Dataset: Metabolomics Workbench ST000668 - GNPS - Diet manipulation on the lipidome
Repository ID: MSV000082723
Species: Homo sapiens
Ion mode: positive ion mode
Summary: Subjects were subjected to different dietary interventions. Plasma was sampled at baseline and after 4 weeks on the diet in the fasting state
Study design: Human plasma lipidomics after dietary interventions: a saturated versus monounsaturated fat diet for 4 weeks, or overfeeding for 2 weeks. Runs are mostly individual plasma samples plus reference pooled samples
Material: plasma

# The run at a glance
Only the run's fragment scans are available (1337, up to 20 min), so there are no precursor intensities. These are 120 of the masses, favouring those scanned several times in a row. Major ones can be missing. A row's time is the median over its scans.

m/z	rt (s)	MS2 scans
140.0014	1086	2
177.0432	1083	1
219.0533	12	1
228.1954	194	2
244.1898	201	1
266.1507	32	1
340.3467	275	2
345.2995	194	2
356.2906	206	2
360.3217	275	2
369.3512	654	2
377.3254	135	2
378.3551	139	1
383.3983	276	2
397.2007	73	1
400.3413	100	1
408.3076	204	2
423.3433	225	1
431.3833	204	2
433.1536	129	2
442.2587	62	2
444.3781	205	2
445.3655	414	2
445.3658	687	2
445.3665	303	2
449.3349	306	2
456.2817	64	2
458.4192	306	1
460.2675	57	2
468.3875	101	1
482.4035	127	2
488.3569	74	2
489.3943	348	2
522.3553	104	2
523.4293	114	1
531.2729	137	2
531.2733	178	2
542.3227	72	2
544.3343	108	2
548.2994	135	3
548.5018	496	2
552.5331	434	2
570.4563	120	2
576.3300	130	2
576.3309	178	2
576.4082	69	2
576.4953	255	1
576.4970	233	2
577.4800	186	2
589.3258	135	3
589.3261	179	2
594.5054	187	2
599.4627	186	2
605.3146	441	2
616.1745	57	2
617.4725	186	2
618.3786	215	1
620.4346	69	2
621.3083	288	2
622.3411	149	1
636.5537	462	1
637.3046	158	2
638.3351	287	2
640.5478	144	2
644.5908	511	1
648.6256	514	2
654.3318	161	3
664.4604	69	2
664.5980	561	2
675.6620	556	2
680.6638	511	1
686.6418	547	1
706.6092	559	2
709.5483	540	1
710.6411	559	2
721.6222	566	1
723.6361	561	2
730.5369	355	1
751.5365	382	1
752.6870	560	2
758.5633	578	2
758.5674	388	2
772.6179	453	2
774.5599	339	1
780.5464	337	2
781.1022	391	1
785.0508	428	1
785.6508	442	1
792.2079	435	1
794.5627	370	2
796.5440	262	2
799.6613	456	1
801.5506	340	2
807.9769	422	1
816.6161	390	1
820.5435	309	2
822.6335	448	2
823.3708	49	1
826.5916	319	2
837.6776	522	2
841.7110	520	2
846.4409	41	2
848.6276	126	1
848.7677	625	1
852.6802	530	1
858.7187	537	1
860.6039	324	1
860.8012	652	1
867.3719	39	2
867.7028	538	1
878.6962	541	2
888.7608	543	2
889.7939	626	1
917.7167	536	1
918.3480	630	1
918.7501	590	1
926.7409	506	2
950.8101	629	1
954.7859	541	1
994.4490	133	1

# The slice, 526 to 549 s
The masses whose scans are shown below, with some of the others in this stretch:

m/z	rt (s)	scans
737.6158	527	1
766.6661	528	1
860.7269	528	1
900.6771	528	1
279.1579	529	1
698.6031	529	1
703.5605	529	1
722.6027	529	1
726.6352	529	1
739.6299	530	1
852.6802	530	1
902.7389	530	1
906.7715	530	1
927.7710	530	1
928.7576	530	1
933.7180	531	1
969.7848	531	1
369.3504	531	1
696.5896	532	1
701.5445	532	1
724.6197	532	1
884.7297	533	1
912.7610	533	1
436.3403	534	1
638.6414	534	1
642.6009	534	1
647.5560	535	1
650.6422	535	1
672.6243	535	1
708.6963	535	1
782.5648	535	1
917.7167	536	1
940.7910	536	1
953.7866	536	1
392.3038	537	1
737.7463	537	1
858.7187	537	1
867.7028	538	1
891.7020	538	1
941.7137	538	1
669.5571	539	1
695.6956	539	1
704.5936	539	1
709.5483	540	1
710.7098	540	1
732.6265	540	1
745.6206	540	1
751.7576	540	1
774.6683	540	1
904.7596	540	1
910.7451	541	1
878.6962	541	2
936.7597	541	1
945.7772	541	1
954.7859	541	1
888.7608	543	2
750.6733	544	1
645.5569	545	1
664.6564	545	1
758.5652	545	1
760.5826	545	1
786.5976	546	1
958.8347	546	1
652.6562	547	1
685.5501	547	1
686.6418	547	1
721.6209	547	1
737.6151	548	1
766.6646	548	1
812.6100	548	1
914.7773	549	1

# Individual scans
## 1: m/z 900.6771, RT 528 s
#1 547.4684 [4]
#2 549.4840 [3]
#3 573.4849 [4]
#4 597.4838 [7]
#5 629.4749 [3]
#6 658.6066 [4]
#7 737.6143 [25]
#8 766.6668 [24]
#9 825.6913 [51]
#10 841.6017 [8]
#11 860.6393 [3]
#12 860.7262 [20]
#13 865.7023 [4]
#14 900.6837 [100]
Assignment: Tentative composition C52H96NNaO7P+. This scan alone may not settle the call.

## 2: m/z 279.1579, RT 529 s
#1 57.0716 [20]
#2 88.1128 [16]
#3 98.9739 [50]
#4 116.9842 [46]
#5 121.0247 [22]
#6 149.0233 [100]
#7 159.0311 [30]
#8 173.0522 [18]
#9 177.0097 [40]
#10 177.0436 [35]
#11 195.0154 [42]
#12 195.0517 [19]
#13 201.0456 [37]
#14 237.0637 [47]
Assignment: C16H23O4+; most likely C16H22O4 as [M+H]+. No structure assigned. Some main peaks are unassigned, so the spectrum may be mixed.

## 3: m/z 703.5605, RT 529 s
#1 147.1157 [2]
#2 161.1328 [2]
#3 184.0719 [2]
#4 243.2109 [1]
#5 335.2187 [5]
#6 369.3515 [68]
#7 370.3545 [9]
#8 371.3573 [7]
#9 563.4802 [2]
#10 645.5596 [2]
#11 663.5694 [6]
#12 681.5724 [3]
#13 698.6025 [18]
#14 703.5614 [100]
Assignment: Tentative composition C45H76NaO4+.
Fragment ions:
  335.2187: C18H32NaO4+
  369.3515: C27H45+
  703.5614: C45H76NaO4+ precursor

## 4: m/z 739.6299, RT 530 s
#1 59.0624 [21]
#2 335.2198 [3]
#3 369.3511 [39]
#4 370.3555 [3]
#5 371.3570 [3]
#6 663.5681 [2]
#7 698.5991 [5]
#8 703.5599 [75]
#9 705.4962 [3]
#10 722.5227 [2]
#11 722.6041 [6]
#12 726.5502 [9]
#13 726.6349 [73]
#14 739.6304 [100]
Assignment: Tentative composition C47H83N2O4+. Another ion of the same compound would help confirm this. Some main peaks are unassigned, so the spectrum may be mixed.

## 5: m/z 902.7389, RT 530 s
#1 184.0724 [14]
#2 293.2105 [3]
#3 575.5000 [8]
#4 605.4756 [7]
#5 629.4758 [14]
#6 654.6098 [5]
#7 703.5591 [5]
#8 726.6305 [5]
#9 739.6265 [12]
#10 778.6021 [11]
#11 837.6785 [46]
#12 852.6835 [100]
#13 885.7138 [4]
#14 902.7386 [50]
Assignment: Tentative composition C55H100NO8+.
Fragment ions:
  575.5000: C37H67O4+
  605.4756: C37H65O6+
  629.4758: C39H65O6+
  739.6265: C48H83O5+ (C7H17NO3 lost)
  852.6835: C54H92O7+•
  885.7138: C55H97O8+ (NH3 lost)
  902.7386: C55H100NO8+ precursor

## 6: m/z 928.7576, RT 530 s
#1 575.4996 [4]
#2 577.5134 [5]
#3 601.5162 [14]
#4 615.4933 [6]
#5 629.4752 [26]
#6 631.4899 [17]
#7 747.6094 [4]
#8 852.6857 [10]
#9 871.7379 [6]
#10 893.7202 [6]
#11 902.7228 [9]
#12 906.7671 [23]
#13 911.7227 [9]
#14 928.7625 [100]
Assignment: C57H102NO8+; most likely C57H98O8 as [M+NH4]+. No structure assigned.
Fragment ions:
  601.5162: C39H69O4+
  629.4752: C39H65O6+
  631.4899: C39H67O6+
  747.6094: C46H83O7+ (C11H19NO lost)
  852.6857: C54H92O7+•
  871.7379: C55H99O7+ (C2H3NO lost)
  893.7202: C57H97O7+ (H2O + NH3 lost)
  928.7625: C57H102NO8+ precursor

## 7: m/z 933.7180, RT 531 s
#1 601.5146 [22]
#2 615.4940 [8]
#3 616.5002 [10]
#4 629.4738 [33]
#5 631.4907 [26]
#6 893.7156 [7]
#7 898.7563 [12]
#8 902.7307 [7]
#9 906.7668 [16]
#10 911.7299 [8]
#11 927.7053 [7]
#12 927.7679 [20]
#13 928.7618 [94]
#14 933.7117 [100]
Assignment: Tentative composition C57H98NaO8+. Another ion of the same compound would help confirm this.

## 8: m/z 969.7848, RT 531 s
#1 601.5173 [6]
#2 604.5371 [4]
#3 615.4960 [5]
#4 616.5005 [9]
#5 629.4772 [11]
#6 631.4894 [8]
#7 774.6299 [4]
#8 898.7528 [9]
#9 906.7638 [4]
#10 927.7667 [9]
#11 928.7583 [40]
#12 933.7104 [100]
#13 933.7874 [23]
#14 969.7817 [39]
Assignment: Tentative composition C59H105N2O8+. Another ion of the same compound would help confirm this.

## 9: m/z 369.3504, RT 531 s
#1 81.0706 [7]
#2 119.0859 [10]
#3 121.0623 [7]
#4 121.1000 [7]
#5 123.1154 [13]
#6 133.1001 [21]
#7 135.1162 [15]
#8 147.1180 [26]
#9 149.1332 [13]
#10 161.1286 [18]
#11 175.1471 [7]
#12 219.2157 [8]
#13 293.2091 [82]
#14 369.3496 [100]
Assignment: Ion formula C27H45+; adduct and structure open. This scan alone may not settle the call.

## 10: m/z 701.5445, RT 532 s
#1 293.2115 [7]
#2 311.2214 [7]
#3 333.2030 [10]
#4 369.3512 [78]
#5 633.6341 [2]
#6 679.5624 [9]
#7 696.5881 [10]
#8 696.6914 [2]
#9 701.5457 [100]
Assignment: Tentative formulas, best first: C42H73N2O6+ 0.25.

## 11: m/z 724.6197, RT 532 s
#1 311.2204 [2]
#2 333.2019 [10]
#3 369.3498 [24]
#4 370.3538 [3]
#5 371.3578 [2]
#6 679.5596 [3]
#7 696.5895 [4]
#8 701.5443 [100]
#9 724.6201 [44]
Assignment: C47H82NO4+; most likely C47H78O4 as [M+NH4]+. No structure assigned. Some main peaks are unassigned, so the spectrum may be mixed.

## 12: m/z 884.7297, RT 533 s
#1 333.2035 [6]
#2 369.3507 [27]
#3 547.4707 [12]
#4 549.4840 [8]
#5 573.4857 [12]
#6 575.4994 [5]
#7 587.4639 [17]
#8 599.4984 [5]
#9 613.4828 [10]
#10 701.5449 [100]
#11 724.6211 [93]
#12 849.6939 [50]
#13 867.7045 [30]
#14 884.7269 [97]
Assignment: Neutral losses: NH3 to 867.7045, H2O + NH3 to 849.6939.

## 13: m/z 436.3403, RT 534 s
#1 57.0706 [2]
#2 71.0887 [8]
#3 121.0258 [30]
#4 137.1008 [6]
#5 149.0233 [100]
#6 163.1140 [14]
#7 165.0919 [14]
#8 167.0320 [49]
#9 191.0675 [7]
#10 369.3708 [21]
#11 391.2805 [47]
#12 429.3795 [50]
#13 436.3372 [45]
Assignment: Ion formula C26H46NO4+; adduct and structure open. This scan alone may not settle the call.

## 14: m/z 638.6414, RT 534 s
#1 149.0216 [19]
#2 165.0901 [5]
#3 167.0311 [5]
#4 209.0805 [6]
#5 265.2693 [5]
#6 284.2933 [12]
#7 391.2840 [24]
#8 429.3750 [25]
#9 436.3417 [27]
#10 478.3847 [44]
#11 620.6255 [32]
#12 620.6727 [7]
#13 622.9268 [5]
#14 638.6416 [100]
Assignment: Tentative composition C41H84NO3+.

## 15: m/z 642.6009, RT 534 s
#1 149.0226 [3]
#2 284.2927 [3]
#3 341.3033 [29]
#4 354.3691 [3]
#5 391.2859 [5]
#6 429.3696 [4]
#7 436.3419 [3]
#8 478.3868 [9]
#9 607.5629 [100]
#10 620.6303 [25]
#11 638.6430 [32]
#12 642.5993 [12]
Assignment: Lipid: DG 18:0_18:0 (C39H76O5, [M+NH4]+). Branching and the place of the chain on the backbone are not determined.
Fragment ions:
  341.3033: C21H41O3+
  607.5629: C39H75O4+ (H2O + NH3 lost)
  642.5993: C39H80NO5+ precursor

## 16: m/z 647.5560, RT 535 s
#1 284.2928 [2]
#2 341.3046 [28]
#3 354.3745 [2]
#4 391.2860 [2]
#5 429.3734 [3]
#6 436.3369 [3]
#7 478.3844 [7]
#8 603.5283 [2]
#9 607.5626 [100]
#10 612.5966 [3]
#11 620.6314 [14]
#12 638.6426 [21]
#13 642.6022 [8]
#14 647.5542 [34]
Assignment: Comes out with scan 15, and the two masses fit one molecule, C39H76O5, as [M+NH4]+ there and [M+Na]+ here. Going by this scan only: Likely inorganic or metal-containing ion.

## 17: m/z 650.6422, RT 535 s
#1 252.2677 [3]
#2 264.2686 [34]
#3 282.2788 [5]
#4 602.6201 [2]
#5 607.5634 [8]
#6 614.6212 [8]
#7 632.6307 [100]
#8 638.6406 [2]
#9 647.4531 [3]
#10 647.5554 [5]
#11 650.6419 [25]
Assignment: [M+H]+ of Cer 18:1;O2/24:0, C42H83NO3 (rule-based lipid annotation).
Fragment ions:
  264.2686: C18H34N+
  282.2788: C18H36NO+
  614.6212: C42H80NO+ (2 H2O lost)
  632.6307: C42H82NO2+ (H2O lost)
  650.6419: C42H84NO3+ precursor

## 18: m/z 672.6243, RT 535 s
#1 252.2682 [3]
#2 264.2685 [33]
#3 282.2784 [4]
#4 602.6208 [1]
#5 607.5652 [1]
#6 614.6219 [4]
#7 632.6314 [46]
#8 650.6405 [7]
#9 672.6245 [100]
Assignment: Comes out with scan 17, and together they fit one molecule, C42H83NO3, as [M+H]+ there and [M+Na]+ here. The ion is then C42H83NNaO3+.
Fragment ions:
  252.2682: C17H34N+
  264.2685: C18H34N+
  282.2784: C18H36NO+
  672.6245: C42H83NNaO3+ precursor

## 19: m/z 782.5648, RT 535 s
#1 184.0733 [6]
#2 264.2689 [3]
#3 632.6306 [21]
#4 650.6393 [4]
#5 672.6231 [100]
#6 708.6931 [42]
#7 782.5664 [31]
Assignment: Tentative composition C44H81NO8P+. Some main peaks are unassigned, so the spectrum may be mixed.

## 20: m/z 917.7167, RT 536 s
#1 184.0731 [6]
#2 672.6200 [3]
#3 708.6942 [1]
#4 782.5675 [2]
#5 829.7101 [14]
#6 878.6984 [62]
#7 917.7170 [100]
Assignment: Ion formula C57H98NaO7+; adduct and structure open. Another ion of the same compound would help confirm this.

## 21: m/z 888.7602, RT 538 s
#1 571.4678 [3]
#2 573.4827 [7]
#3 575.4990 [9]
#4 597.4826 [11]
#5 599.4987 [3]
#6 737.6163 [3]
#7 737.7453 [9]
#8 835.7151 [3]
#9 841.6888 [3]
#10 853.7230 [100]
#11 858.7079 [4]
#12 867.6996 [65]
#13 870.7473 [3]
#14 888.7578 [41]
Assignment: C55H102NO7+; most likely C55H98O7 as [M+NH4]+. No structure assigned. This scan alone may not settle the call.
Fragment ions:
  853.7230: C55H97O6+ (H2O + NH3 lost)
  888.7578: C55H102NO7+ precursor

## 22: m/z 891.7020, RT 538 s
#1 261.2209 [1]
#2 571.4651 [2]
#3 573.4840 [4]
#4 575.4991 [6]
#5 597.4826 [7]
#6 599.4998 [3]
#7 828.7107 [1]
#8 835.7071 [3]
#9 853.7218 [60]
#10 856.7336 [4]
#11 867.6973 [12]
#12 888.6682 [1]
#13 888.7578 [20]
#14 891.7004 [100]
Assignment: Tentative composition C55H96NaO7+. Another ion of the same compound would help confirm this.

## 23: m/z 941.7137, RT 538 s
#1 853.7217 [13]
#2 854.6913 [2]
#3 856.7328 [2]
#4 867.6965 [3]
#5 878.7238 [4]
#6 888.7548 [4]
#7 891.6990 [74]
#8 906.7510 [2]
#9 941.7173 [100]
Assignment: Tentative composition C59H98NaO7+. Another ion of the same compound would help confirm this.

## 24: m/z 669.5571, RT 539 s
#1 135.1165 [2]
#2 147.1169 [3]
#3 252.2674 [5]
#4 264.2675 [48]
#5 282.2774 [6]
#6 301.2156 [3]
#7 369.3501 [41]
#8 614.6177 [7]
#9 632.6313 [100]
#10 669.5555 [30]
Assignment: Tentative composition C47H73O2+. This scan alone may not settle the call. Some main peaks are unassigned, so the spectrum may be mixed.

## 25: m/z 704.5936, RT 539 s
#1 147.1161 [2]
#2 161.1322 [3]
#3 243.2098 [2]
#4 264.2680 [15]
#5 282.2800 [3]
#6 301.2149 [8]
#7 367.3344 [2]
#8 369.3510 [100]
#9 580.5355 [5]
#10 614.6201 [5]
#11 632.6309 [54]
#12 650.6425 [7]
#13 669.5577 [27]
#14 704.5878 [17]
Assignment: Probably CE 20:5;O, C47H74O3, as [M+NH4]+. This scan alone may not settle the call.
Fragment ions:
  264.2680: C18H34N+
  301.2149: C20H29O2+
  369.3510: C27H45+
  669.5577: C47H73O2+ (H2O + NH3 lost)

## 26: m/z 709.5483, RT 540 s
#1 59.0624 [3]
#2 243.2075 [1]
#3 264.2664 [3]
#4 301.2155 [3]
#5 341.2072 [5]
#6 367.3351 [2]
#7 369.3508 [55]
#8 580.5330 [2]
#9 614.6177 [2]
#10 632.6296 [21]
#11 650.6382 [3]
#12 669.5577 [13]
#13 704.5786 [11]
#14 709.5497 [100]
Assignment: Elutes with scan 25, and the two masses fit one molecule, C47H74O3, as [M+NH4]+ there and [M+Na]+ here. A weak lead: CE 20:5;O, C47H74O3, [M+Na]+. Another ion of the same compound would help confirm this.
Fragment ions:
  301.2155: C20H29O2+
  341.2072: C20H30NaO3+
  709.5497: C47H74NaO3+ precursor

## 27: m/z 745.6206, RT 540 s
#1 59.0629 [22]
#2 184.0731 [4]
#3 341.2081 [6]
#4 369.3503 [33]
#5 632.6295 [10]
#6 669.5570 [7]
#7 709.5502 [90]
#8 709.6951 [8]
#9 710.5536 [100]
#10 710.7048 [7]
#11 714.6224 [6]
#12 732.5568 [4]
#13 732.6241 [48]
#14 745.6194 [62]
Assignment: Tentative composition C42H86N2O6P+. Some main peaks are unassigned, so the spectrum may be mixed.

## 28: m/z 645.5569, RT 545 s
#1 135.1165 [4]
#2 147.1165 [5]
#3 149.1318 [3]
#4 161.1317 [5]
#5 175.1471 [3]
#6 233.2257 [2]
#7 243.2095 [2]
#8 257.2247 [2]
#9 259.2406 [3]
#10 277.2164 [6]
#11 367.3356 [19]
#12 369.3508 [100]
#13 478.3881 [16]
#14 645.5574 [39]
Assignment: A weak lead: CE 18:4, C45H72O2, [M+H]+.
Fragment ions:
  135.1165: C10H15+
  147.1165: C11H15+
  161.1317: C12H17+
  277.2164: C18H29O2+
  367.3356: C27H43+
  369.3508: C27H45+
  645.5574: C45H73O2+ precursor

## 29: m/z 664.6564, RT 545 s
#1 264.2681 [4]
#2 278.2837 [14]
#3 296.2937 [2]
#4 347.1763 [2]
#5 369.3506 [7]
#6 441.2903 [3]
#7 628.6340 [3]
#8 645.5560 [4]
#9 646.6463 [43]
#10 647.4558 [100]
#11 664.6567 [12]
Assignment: Tentative composition C43H86NO3+. This scan alone may not settle the call. Some main peaks are unassigned, so the spectrum may be mixed.

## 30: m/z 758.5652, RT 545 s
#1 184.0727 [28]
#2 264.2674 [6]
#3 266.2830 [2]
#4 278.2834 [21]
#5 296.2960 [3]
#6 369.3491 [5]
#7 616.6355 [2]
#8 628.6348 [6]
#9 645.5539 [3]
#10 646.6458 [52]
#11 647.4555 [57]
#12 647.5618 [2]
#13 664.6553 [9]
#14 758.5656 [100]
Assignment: C42H81NO8P+; most likely C42H80NO8P as [M+H]+. No structure assigned.
Fragment ions:
  184.0727: C5H15NO4P+
  264.2674: C18H34N+
  278.2834: C19H36N+
  296.2960: C19H38NO+
  758.5656: C42H81NO8P+ precursor

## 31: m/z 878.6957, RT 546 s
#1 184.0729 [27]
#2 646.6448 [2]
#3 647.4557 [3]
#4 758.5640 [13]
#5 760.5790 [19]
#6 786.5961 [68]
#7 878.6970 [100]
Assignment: Tentative composition C52H97NO7P+.

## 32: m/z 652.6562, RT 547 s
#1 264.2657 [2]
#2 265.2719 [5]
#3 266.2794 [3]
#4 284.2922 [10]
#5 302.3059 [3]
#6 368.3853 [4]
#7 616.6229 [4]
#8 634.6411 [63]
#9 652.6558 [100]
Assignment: Ion formula C42H86NO3+; adduct and structure open. This scan alone may not settle the call.

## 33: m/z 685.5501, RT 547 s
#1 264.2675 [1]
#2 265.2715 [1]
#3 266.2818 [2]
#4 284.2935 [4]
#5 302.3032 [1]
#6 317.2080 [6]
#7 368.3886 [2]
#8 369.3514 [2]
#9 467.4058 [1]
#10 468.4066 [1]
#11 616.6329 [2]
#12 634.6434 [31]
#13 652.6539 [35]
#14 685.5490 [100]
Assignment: Tentative composition C45H74NaO3+. This scan alone may not settle the call.

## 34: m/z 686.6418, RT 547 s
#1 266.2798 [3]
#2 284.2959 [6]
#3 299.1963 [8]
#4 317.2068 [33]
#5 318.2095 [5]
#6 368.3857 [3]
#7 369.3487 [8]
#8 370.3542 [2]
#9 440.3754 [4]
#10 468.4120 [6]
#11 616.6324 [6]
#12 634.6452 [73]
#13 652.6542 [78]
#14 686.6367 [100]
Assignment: Ion formula C43H85NNaO3+; adduct and structure open. Another ion of the same compound would help confirm this.

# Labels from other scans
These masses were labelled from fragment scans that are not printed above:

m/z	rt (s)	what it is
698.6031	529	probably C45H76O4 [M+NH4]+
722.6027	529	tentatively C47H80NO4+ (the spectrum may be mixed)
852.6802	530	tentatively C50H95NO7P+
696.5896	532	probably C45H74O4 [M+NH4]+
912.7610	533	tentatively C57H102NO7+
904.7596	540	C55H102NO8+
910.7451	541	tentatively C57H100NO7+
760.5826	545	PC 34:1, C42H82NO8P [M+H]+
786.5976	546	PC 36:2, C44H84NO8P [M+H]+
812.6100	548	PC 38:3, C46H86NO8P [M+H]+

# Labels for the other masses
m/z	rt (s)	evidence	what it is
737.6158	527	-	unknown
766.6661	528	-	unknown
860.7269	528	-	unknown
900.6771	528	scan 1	tentatively C52H96NNaO7P+
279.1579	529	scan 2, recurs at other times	probably C16H22O4 [M+H]+ (the spectrum may be mixed) (perhaps background, or a peak's tail)
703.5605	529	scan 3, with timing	probably [M+Na]+ of the molecule that gives 698.6031 (C45H76O4)
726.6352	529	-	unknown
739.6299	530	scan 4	tentatively C47H83N2O4+ (the spectrum may be mixed)
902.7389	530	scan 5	tentatively C55H100NO8+
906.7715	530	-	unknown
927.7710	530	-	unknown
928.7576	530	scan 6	probably C57H98O8 [M+NH4]+
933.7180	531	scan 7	tentatively C57H98NaO8+
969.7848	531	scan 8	tentatively C59H105N2O8+
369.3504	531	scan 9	probably C27H45+
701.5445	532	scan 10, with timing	probably [M+Na]+ of the molecule that gives 696.5896 (C45H74O4)
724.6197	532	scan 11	probably C47H78O4 [M+NH4]+ (the spectrum may be mixed)
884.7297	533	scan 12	unknown
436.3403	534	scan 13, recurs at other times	probably C26H46NO4+ (perhaps background, or a peak's tail)
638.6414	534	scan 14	tentatively C41H84NO3+
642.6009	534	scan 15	DG 18:0_18:0, C39H76O5 [M+NH4]+
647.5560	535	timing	probably [M+Na]+ of the molecule that gives 642.6009 (DG 18:0_18:0)
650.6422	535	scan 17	Cer 18:1;O2/24:0, C42H83NO3 [M+H]+
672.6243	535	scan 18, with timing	probably [M+Na]+ of the molecule that gives 650.6422 (Cer 18:1;O2/24:0)
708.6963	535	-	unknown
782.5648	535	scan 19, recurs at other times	tentatively C44H81NO8P+ (the spectrum may be mixed) (perhaps background, or a peak's tail)
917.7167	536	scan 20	probably C57H98NaO7+
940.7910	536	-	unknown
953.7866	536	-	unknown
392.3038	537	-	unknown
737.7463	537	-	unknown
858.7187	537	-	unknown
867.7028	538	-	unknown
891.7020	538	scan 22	tentatively C55H96NaO7+
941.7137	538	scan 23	tentatively C59H98NaO7+
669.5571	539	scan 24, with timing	probably [M+H-H2O]+ of the molecule that gives 704.5936 (likely CE 20:5;O)
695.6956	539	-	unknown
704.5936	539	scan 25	likely CE 20:5;O, C47H74O3 [M+NH4]+
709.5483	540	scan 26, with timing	probably [M+Na]+ of the molecule that gives 704.5936 (likely CE 20:5;O)
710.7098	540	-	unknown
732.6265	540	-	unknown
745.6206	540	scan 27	tentatively C42H86N2O6P+ (the spectrum may be mixed)
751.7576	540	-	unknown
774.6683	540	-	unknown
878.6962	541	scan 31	tentatively C52H97NO7P+
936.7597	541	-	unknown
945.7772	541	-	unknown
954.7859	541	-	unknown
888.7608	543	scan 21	probably C55H98O7 [M+NH4]+
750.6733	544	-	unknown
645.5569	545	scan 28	tentatively CE 18:4, C45H72O2 [M+H]+
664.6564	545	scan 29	tentatively C43H86NO3+ (the spectrum may be mixed)
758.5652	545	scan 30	probably C42H80NO8P [M+H]+
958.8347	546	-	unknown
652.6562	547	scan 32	probably C42H86NO3+
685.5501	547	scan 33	tentatively C45H74NaO3+
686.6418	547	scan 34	probably C43H85NNaO3+
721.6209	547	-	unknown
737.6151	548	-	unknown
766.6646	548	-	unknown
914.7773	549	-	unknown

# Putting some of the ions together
- At 529 s, 2 masses probably come from one molecule, C45H76O4: 698.6031 [M+NH4]+ and 703.5605 [M+Na]+.
- At 532 s, 2 masses probably come from one molecule, C45H74O4: 696.5896 [M+NH4]+ and 701.5445 [M+Na]+.
- At 534 s, 2 masses probably come from one molecule, DG 18:0_18:0 (C39H76O5): 642.6009 [M+NH4]+ and 647.5560 [M+Na]+.
- At 535 s, 2 masses probably come from one molecule, Cer 18:1;O2/24:0 (C42H83NO3): 650.6422 [M+H]+ and 672.6243 [M+Na]+.
- At 539 s, 3 masses probably come from one molecule, likely CE 20:5;O (C47H74O3): 704.5936 [M+NH4]+, 709.5483 [M+Na]+ and 669.5571 [M+H-H2O]+.